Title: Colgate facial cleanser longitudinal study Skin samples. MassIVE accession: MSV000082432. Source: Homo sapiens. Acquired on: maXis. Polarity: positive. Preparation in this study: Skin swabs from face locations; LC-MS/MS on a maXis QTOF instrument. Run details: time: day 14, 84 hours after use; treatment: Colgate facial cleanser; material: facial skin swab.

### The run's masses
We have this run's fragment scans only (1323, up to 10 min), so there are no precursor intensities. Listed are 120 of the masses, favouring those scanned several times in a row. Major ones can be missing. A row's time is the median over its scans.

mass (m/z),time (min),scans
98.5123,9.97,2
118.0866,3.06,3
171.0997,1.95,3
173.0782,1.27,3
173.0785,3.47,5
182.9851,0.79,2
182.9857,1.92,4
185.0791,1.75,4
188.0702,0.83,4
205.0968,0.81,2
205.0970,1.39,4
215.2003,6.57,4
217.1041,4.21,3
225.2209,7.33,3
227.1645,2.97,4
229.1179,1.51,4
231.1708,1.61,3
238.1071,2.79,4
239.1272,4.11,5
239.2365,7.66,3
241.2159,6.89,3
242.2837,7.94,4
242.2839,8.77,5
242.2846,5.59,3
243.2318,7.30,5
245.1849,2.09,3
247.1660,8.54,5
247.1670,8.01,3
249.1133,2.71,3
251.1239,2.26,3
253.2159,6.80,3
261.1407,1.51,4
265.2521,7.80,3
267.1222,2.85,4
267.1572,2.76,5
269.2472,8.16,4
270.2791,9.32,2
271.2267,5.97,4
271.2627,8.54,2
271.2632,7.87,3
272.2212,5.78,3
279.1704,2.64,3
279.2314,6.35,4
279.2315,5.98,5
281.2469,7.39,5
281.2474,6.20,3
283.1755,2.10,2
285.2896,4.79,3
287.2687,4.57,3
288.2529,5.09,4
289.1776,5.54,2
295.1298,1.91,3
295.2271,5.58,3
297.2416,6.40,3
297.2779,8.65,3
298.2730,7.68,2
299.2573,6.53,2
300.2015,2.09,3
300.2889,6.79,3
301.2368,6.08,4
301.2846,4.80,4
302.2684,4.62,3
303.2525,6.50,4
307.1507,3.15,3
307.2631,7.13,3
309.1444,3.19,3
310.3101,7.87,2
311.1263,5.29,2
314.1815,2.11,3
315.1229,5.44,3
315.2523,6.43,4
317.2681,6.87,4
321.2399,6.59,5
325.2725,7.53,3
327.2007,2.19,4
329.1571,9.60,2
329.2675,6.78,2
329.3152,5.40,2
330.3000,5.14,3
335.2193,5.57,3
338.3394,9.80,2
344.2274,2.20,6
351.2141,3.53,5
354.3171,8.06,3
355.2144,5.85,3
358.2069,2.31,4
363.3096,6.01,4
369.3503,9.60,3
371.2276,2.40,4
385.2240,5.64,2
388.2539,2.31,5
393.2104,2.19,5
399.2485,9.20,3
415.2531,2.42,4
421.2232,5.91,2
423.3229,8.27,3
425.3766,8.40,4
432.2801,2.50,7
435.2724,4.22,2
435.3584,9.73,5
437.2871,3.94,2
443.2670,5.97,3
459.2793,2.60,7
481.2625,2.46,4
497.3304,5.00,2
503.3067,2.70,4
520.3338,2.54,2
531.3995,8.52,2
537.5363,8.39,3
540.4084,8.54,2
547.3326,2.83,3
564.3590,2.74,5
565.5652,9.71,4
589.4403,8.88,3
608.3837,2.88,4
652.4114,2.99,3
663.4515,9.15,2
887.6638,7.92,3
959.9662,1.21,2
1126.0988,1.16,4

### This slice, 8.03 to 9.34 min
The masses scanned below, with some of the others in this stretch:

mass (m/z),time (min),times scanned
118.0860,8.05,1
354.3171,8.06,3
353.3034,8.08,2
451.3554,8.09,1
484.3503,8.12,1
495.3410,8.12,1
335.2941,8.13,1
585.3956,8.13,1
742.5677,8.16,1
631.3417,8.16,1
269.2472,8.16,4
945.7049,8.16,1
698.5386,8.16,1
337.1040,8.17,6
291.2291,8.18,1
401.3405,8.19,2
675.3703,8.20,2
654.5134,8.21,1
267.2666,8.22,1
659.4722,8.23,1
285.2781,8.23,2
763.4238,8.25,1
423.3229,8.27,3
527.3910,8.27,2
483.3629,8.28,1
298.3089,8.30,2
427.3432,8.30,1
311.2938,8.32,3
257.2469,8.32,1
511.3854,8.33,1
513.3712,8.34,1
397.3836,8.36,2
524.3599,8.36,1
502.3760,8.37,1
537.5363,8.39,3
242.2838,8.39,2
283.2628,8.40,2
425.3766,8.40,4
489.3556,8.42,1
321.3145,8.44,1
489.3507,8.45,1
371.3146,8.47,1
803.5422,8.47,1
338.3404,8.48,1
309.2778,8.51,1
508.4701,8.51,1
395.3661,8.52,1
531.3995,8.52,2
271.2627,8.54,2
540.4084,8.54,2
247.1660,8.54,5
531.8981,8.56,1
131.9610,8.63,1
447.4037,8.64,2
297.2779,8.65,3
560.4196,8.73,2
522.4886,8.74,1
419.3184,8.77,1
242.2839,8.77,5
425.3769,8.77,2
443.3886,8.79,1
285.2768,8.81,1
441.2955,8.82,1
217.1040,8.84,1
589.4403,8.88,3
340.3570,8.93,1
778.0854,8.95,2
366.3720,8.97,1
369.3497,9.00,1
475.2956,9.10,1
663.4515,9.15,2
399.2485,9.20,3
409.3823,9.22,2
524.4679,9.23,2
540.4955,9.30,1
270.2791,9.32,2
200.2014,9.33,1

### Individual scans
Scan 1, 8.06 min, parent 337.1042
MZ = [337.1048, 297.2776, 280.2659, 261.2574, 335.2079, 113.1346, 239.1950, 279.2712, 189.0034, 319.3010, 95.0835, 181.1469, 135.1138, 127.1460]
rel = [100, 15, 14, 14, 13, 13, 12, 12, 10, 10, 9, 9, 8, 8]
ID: Best ion formula, uncertain: C18H18NaO5+. A better scan would help confirm this.

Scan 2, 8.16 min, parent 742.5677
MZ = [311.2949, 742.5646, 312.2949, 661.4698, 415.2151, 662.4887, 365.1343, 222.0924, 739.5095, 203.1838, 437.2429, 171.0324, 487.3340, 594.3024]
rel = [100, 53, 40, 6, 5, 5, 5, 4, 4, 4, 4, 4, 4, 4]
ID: [M+NH4]+ of C38H76O12; a weak lead is CCCCCCCCCCCCCCCCCC(=O)OCCOCCOCCOCCOCCOCCOCCOCCOCCOCCO or something close to it. (p = 0.63). Class: Fatty Acyls. A better scan would help confirm this.
Peak assignments: 222.0924 = C15H12NO+; 311.2949 = C20H39O2+; 415.2151 = C17H35O11+; 742.5646 = C38H80NO12+ (precursor)

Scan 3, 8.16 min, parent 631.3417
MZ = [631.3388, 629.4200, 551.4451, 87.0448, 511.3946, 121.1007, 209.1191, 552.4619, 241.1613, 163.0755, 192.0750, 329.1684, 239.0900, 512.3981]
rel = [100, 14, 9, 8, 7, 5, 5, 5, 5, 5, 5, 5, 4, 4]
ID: Low-mass fragments fit 121.1007 C9H13+, 87.0448 C4H7O2+.

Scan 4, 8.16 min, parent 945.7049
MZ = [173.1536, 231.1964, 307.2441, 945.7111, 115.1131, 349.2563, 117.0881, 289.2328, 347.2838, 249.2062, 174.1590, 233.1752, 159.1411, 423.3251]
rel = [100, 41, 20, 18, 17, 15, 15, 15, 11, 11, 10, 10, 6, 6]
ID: Best ion formula, uncertain: C49H101O16+. (p = 0.53).
Structure candidates for C49H100O16 [M+H]+, most likely first: CCCCOC(C)COC(C)COC(C)COC(C)COC(C)COC(C)COC(C)COC(C)COC(C)COC(C)COC(C)COC(C)COC(C)COC(C)COC(C)CO (11%); CCCCOCC(C)OCC(C)OCC(C)OCC(C)OCC(C)OCC(C)OCC(C)OCC(C)OCC(C)OCC(C)OCC(C)OCC(C)OCC(C)OCC(C)OCC(C)O (in silico) (7%); CC(C)COC(C)COC(C)COC(C)COC(C)COC(C)COC(C)COC(C)COC(C)COC(C)COC(C)COC(C)COC(C)COC(C)COC(C)COC(C)CO (6%); other (76%)
Peak assignments: 173.1536 = C10H21O2+; 231.1964 = C13H27O3+; 233.1752 = C12H25O4+; 249.2062 = C13H29O4+; 307.2441 = C23H31+; 349.2563 = C18H37O6+; 423.3251 = C29H43O2+; 945.7111 = C49H101O16+ (precursor)

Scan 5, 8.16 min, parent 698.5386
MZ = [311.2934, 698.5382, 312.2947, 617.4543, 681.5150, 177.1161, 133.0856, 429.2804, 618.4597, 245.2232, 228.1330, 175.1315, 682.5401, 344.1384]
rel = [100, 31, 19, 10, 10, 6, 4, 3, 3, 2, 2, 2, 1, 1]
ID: Ion C36H76NO11+, likely [M+NH4]+ of C36H72O11; structure open. (p = 0.91). Class: Fatty Acyls.
Structure candidates for C36H72O11 [M+NH4]+, most likely first: CCCCCCCCCCCCCCCCCC(=O)OCCOCCOCCOCCOCCOCCOCCOCCOCCO (49%); other (51%)
Peak assignments: 311.2934 = C20H39O2+; 681.5150 = C36H73O11+; 698.5382 = C36H76NO11+ (precursor)

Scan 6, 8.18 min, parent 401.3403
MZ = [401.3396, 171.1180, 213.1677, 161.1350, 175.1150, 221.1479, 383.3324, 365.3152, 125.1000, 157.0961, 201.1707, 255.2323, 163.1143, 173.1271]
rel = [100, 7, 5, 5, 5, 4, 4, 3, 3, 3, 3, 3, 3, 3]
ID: Ion formula C27H45O2+; adduct and structure open.

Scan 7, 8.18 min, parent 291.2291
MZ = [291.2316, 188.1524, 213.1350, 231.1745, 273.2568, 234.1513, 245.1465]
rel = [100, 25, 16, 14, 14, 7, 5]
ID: Best ion formula, uncertain: C17H32NaO2+. This ion alone may not settle the call.

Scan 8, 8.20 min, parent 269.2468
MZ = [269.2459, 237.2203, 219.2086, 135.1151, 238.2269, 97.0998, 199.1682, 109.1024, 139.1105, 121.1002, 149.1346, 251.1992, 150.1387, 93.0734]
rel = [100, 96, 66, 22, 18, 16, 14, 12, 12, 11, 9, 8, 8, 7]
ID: Ion formula C17H33O2+; adduct and structure open. (p = 1.00). Class: Fatty Acyls.
Peak assignments: 97.0998 = C7H13+; 121.1002 = C9H13+; 139.1105 = C9H15O+; 199.1682 = C12H23O2+; 219.2086 = C16H27+; 237.2203 = C16H29O+; 269.2459 = C17H33O2+ (precursor)

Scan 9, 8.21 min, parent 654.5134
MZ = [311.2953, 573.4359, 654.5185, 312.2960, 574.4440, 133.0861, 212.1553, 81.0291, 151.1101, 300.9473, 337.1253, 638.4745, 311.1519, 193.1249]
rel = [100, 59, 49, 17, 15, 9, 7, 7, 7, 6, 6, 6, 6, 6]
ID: Ion C34H72NO10+, likely [M+NH4]+ of C34H68O10; structure open. (p = 0.75).
Structure candidates for C34H68O10 [M+NH4]+, most likely first: CCCCCCCCCCCCCCCCCC(=O)OCCOCCOCCOCCOCCOCCOCCOCCO (38%); CC(C)CCCCCCCCCCCCCCC(=O)OCCOCCOCCOCCOCCOCCOCCOCCO (3%); other (59%)
Peak assignments: 311.2953 = C20H39O2+; 573.4359 = C32H61O8+; 654.5185 = C34H72NO10+ (precursor)

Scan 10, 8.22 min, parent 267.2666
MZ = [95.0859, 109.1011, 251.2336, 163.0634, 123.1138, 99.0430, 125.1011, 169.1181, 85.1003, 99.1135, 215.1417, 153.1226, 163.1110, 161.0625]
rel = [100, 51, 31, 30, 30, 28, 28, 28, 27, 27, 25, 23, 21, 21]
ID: Best ion formula, uncertain: C18H35O+. Some main peaks are unassigned, so the spectrum may be mixed.

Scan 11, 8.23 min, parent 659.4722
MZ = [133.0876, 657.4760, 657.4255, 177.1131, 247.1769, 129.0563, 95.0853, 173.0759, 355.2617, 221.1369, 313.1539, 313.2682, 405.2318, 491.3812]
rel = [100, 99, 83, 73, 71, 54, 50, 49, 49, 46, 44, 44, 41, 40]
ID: Appears at about the same time as scan 9, and together they fit one molecule, C34H68O10, as [M+NH4]+ there and [M+Na]+ here. So this ion is probably C34H68NaO10+.

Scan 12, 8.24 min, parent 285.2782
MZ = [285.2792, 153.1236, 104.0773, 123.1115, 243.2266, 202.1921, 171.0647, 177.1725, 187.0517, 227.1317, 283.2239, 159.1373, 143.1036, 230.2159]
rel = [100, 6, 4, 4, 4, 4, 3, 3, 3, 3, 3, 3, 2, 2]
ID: Ion formula C18H37O2+; adduct and structure open. A better scan would help confirm this.

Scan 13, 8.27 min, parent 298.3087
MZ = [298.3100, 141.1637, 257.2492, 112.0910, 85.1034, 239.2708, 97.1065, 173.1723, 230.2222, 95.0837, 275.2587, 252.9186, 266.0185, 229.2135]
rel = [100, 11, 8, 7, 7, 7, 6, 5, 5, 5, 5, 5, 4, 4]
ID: Best ion formula, uncertain: C19H40NO+.

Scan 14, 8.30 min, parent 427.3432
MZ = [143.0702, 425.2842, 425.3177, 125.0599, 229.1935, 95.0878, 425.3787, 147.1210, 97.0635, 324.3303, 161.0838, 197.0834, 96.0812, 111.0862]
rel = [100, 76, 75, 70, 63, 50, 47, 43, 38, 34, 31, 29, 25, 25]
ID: Best ion formula, uncertain: C25H47O5+. A better scan would help confirm this. Some main peaks are unassigned, so the spectrum may be mixed.

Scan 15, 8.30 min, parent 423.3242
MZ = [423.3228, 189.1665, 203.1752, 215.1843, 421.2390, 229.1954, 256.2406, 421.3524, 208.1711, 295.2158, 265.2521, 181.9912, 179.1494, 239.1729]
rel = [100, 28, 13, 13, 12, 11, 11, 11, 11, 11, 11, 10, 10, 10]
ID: Best ion formula, uncertain: C29H43O2+. A better scan would help confirm this.

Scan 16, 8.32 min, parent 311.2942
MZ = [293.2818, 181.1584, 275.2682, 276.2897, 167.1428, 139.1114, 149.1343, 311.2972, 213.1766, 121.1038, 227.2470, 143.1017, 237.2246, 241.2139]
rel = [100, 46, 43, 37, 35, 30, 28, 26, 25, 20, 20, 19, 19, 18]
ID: Ion formula C20H39O2+; adduct and structure open.

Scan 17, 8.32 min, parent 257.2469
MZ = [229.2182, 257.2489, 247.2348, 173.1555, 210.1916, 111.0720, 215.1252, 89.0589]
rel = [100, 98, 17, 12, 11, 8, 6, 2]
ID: Ion formula C16H33O2+; adduct and structure open. A better scan would help confirm this.

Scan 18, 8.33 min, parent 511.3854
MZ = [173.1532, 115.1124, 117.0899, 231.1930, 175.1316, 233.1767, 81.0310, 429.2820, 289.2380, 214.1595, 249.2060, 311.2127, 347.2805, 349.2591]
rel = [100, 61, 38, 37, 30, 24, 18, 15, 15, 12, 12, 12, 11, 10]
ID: Low-mass fragments fit 115.1124 C7H15O+. Candidate ion formulas, none certain: C27H51N4O5+ 0.08.

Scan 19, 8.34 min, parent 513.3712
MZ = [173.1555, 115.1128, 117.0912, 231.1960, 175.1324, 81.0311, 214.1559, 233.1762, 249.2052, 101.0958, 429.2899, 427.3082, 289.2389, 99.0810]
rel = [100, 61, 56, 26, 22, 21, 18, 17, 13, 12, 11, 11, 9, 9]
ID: Low-mass fragments fit 115.1128 C7H15O+, 99.0810 C6H11O+.

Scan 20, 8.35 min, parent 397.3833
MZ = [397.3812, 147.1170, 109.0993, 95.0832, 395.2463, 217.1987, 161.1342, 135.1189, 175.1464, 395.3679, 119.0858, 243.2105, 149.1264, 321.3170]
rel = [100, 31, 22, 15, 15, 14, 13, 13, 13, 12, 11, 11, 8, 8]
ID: Best ion formula, uncertain: C29H49+.

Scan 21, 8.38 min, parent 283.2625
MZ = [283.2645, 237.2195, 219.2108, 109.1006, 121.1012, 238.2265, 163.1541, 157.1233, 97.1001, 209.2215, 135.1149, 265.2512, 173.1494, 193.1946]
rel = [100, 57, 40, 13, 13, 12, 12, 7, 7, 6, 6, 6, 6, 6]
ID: A weak lead: FA 16:1 ethyl ester, C18H34O2, [M+H]+. (p = 0.59).
Peak assignments: 97.1001 = C7H13+; 109.1006 = C8H13+; 121.1012 = C9H13+; 157.1233 = C9H17O2+; 193.1946 = C14H25+; 219.2108 = C16H27+; 237.2195 = C16H29O+; 265.2512 = C18H33O+; 283.2645 = C18H35O2+ (precursor)

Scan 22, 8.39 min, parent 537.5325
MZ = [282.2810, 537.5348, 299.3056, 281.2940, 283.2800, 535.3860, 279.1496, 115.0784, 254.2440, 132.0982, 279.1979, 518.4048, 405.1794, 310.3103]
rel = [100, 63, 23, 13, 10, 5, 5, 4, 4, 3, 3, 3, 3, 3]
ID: [M+H]+ of C34H68N2O2; a weak lead is N-[2-(hexadecanoylamino)ethyl]hexadecanamide, CCCCCCCCCCCCCCCC(=O)NCCNC(=O)CCCCCCCCCCCCCCC or something close to it. (p = 0.63). Class: Fatty Acyls.
Peak assignments: 281.2940 = C18H37N2+; 282.2810 = C18H36NO+; 299.3056 = C18H39N2O+; 537.5348 = C34H69N2O2+ (precursor)

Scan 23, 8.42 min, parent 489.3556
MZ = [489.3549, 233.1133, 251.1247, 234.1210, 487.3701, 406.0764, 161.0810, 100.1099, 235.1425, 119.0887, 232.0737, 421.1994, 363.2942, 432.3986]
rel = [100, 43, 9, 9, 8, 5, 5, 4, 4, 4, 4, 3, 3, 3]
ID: Ion formula C30H49O5+; adduct and structure open. A better scan would help confirm this.

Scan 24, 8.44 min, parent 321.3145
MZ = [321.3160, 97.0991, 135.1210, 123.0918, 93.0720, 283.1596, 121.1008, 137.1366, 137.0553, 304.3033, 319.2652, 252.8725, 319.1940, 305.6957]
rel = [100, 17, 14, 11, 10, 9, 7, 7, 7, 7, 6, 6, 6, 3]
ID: Best ion formula, uncertain: C22H41O+. This ion alone may not settle the call.

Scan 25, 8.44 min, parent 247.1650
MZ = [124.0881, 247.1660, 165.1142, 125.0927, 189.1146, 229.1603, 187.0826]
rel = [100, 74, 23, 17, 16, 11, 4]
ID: Best ion formula, uncertain: C12H19N6+. A better scan would help confirm this. (p = 0.89).
Peak assignments: 124.0881 = C6H10N3+; 165.1142 = C8H13N4+; 189.1146 = C10H13N4+; 247.1660 = C12H19N6+ (precursor)

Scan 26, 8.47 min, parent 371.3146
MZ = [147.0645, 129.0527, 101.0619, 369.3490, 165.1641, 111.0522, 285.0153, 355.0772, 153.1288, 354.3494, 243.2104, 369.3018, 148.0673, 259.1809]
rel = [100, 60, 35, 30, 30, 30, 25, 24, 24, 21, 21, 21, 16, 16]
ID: Ion formula C22H43O4+; adduct and structure open. Some main peaks are unassigned, so the spectrum may be mixed.

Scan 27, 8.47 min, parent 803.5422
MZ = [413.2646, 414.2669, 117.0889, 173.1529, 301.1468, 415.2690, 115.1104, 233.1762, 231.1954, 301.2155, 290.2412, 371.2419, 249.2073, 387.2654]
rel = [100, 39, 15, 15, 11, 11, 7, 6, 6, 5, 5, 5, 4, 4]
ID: Ion formula C48H76NaO8+; adduct and structure open. (p = 0.98). Class: Steroids and steroid derivatives.
Peak assignments: 115.1104 = C7H15O+; 173.1529 = C10H21O2+; 231.1954 = C13H27O3+; 233.1762 = C12H25O4+; 249.2073 = C13H29O4+

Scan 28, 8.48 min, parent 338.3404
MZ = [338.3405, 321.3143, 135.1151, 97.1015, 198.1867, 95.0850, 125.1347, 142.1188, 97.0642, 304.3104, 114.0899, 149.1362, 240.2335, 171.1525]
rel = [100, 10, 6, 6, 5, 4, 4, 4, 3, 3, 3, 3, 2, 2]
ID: Ion formula C22H44NO+; adduct and structure open.

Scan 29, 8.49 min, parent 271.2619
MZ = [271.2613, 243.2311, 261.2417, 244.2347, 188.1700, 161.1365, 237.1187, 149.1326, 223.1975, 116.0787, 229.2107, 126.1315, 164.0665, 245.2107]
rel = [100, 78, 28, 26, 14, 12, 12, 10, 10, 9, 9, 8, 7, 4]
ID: Ion formula C17H35O2+; adduct and structure open. A better scan would help confirm this.

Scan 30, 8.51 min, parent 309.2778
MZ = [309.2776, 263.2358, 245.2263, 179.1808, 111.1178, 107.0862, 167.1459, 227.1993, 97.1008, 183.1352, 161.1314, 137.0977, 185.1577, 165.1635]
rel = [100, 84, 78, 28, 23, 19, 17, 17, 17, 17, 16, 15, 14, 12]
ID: A weak lead: FA 18:2 ethyl ester, C20H36O2, [M+H]+. (p = 0.65).
Peak assignments: 97.1008 = C7H13+; 107.0862 = C8H11+; 111.1178 = C8H15+; 161.1314 = C12H17+; 165.1635 = C12H21+; 227.1993 = C14H27O2+; 245.2263 = C18H29+; 263.2358 = C18H31O+; 309.2776 = C20H37O2+ (precursor)

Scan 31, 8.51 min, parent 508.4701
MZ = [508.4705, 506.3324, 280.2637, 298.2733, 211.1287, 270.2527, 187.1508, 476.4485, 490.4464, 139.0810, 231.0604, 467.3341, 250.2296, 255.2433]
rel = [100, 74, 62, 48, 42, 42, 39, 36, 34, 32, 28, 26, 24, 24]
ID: Ion formula C32H62NO3+; adduct and structure open. A better scan would help confirm this. Some main peaks are unassigned, so the spectrum may be mixed.

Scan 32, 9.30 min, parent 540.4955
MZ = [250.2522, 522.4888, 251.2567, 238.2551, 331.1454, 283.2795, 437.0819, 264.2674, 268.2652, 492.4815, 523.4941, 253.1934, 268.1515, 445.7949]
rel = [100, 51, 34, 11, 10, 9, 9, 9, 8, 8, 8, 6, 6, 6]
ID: Ion formula C33H66NO4+; adduct and structure open. (p = 1.00).
Peak assignments: 250.2522 = C17H32N+; 253.1934 = C19H25+; 264.2674 = C18H34N+; 268.2652 = C17H34NO+; 522.4888 = C33H64NO3+

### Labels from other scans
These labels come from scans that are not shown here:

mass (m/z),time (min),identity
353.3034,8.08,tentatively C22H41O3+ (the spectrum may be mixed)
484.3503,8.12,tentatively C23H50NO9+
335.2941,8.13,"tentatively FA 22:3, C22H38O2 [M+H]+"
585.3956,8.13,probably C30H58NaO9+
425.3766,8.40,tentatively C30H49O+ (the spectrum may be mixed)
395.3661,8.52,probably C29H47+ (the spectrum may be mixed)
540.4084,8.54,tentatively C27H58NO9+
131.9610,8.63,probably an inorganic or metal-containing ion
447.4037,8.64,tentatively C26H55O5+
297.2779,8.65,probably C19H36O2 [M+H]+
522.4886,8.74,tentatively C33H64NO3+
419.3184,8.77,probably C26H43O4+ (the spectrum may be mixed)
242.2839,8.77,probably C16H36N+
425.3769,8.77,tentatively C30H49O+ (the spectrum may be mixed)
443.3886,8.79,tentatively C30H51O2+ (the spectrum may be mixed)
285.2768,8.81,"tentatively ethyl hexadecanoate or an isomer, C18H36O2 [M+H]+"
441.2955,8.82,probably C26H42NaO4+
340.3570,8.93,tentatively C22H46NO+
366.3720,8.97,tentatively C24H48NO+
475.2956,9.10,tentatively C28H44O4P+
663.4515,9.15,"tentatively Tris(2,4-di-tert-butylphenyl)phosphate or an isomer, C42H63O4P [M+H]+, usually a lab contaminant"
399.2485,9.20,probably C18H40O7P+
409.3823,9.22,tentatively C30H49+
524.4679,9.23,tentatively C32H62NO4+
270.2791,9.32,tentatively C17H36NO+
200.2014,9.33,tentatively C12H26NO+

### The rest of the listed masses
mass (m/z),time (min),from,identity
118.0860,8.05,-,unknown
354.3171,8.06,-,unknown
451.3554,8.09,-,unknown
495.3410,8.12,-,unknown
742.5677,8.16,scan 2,"tentatively CCCCCCCCCCCCCCCCCC(=O)OCCOCCOCCOCCOCCOCCOCCOCCOCCOCCO or an isomer, C38H76O12 [M+NH4]+, usually a lab contaminant"
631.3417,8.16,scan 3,unknown
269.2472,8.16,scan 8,C17H33O2+
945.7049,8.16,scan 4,tentatively C49H101O16+
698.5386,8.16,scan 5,probably C36H72O11 [M+NH4]+
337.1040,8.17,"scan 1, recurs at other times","tentatively C18H18NaO5+ (perhaps background, or a peak's tail)"
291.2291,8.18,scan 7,tentatively C17H32NaO2+
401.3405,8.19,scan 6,probably C27H45O2+
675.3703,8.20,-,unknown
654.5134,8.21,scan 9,probably C34H68O10 [M+NH4]+
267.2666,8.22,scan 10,tentatively C18H35O+ (the spectrum may be mixed)
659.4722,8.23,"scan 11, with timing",probably [M+Na]+ of the molecule that gives 654.5134 (C34H68O10)
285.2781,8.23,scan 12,probably C18H37O2+
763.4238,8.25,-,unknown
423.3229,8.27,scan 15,tentatively C29H43O2+
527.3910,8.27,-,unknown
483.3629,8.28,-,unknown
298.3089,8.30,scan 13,tentatively C19H40NO+
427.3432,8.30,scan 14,tentatively C25H47O5+ (the spectrum may be mixed)
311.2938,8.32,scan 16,probably C20H39O2+
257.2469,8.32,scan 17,probably C16H33O2+
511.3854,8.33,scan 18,unknown
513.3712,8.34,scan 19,unknown
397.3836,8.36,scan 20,tentatively C29H49+
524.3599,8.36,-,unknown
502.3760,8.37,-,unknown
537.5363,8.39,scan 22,"tentatively N-[2-(hexadecanoylamino)ethyl]hexadecanamide or an isomer, C34H68N2O2 [M+H]+, usually a lab contaminant"
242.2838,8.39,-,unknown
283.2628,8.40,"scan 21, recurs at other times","tentatively FA 16:1 ethyl ester, C18H34O2 [M+H]+ (perhaps background, or a peak's tail)"
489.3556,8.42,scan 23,probably C30H49O5+
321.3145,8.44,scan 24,tentatively C22H41O+
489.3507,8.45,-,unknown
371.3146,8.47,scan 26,probably C22H43O4+ (the spectrum may be mixed)
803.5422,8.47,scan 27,C48H76NaO8+
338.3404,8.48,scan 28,probably C22H44NO+
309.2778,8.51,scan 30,"tentatively FA 18:2 ethyl ester, C20H36O2 [M+H]+"
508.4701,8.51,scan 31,probably C32H62NO3+ (the spectrum may be mixed)
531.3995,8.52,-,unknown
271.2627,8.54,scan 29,probably C17H35O2+
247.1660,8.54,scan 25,tentatively C12H19N6+
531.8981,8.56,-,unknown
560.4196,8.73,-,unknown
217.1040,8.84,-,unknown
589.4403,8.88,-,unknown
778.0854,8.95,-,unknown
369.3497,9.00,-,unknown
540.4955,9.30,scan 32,C33H66NO4+

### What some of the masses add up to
- At 8.21 min, 2 masses probably come from one molecule, C34H68O10: 654.5134 [M+NH4]+ and 659.4722 [M+Na]+.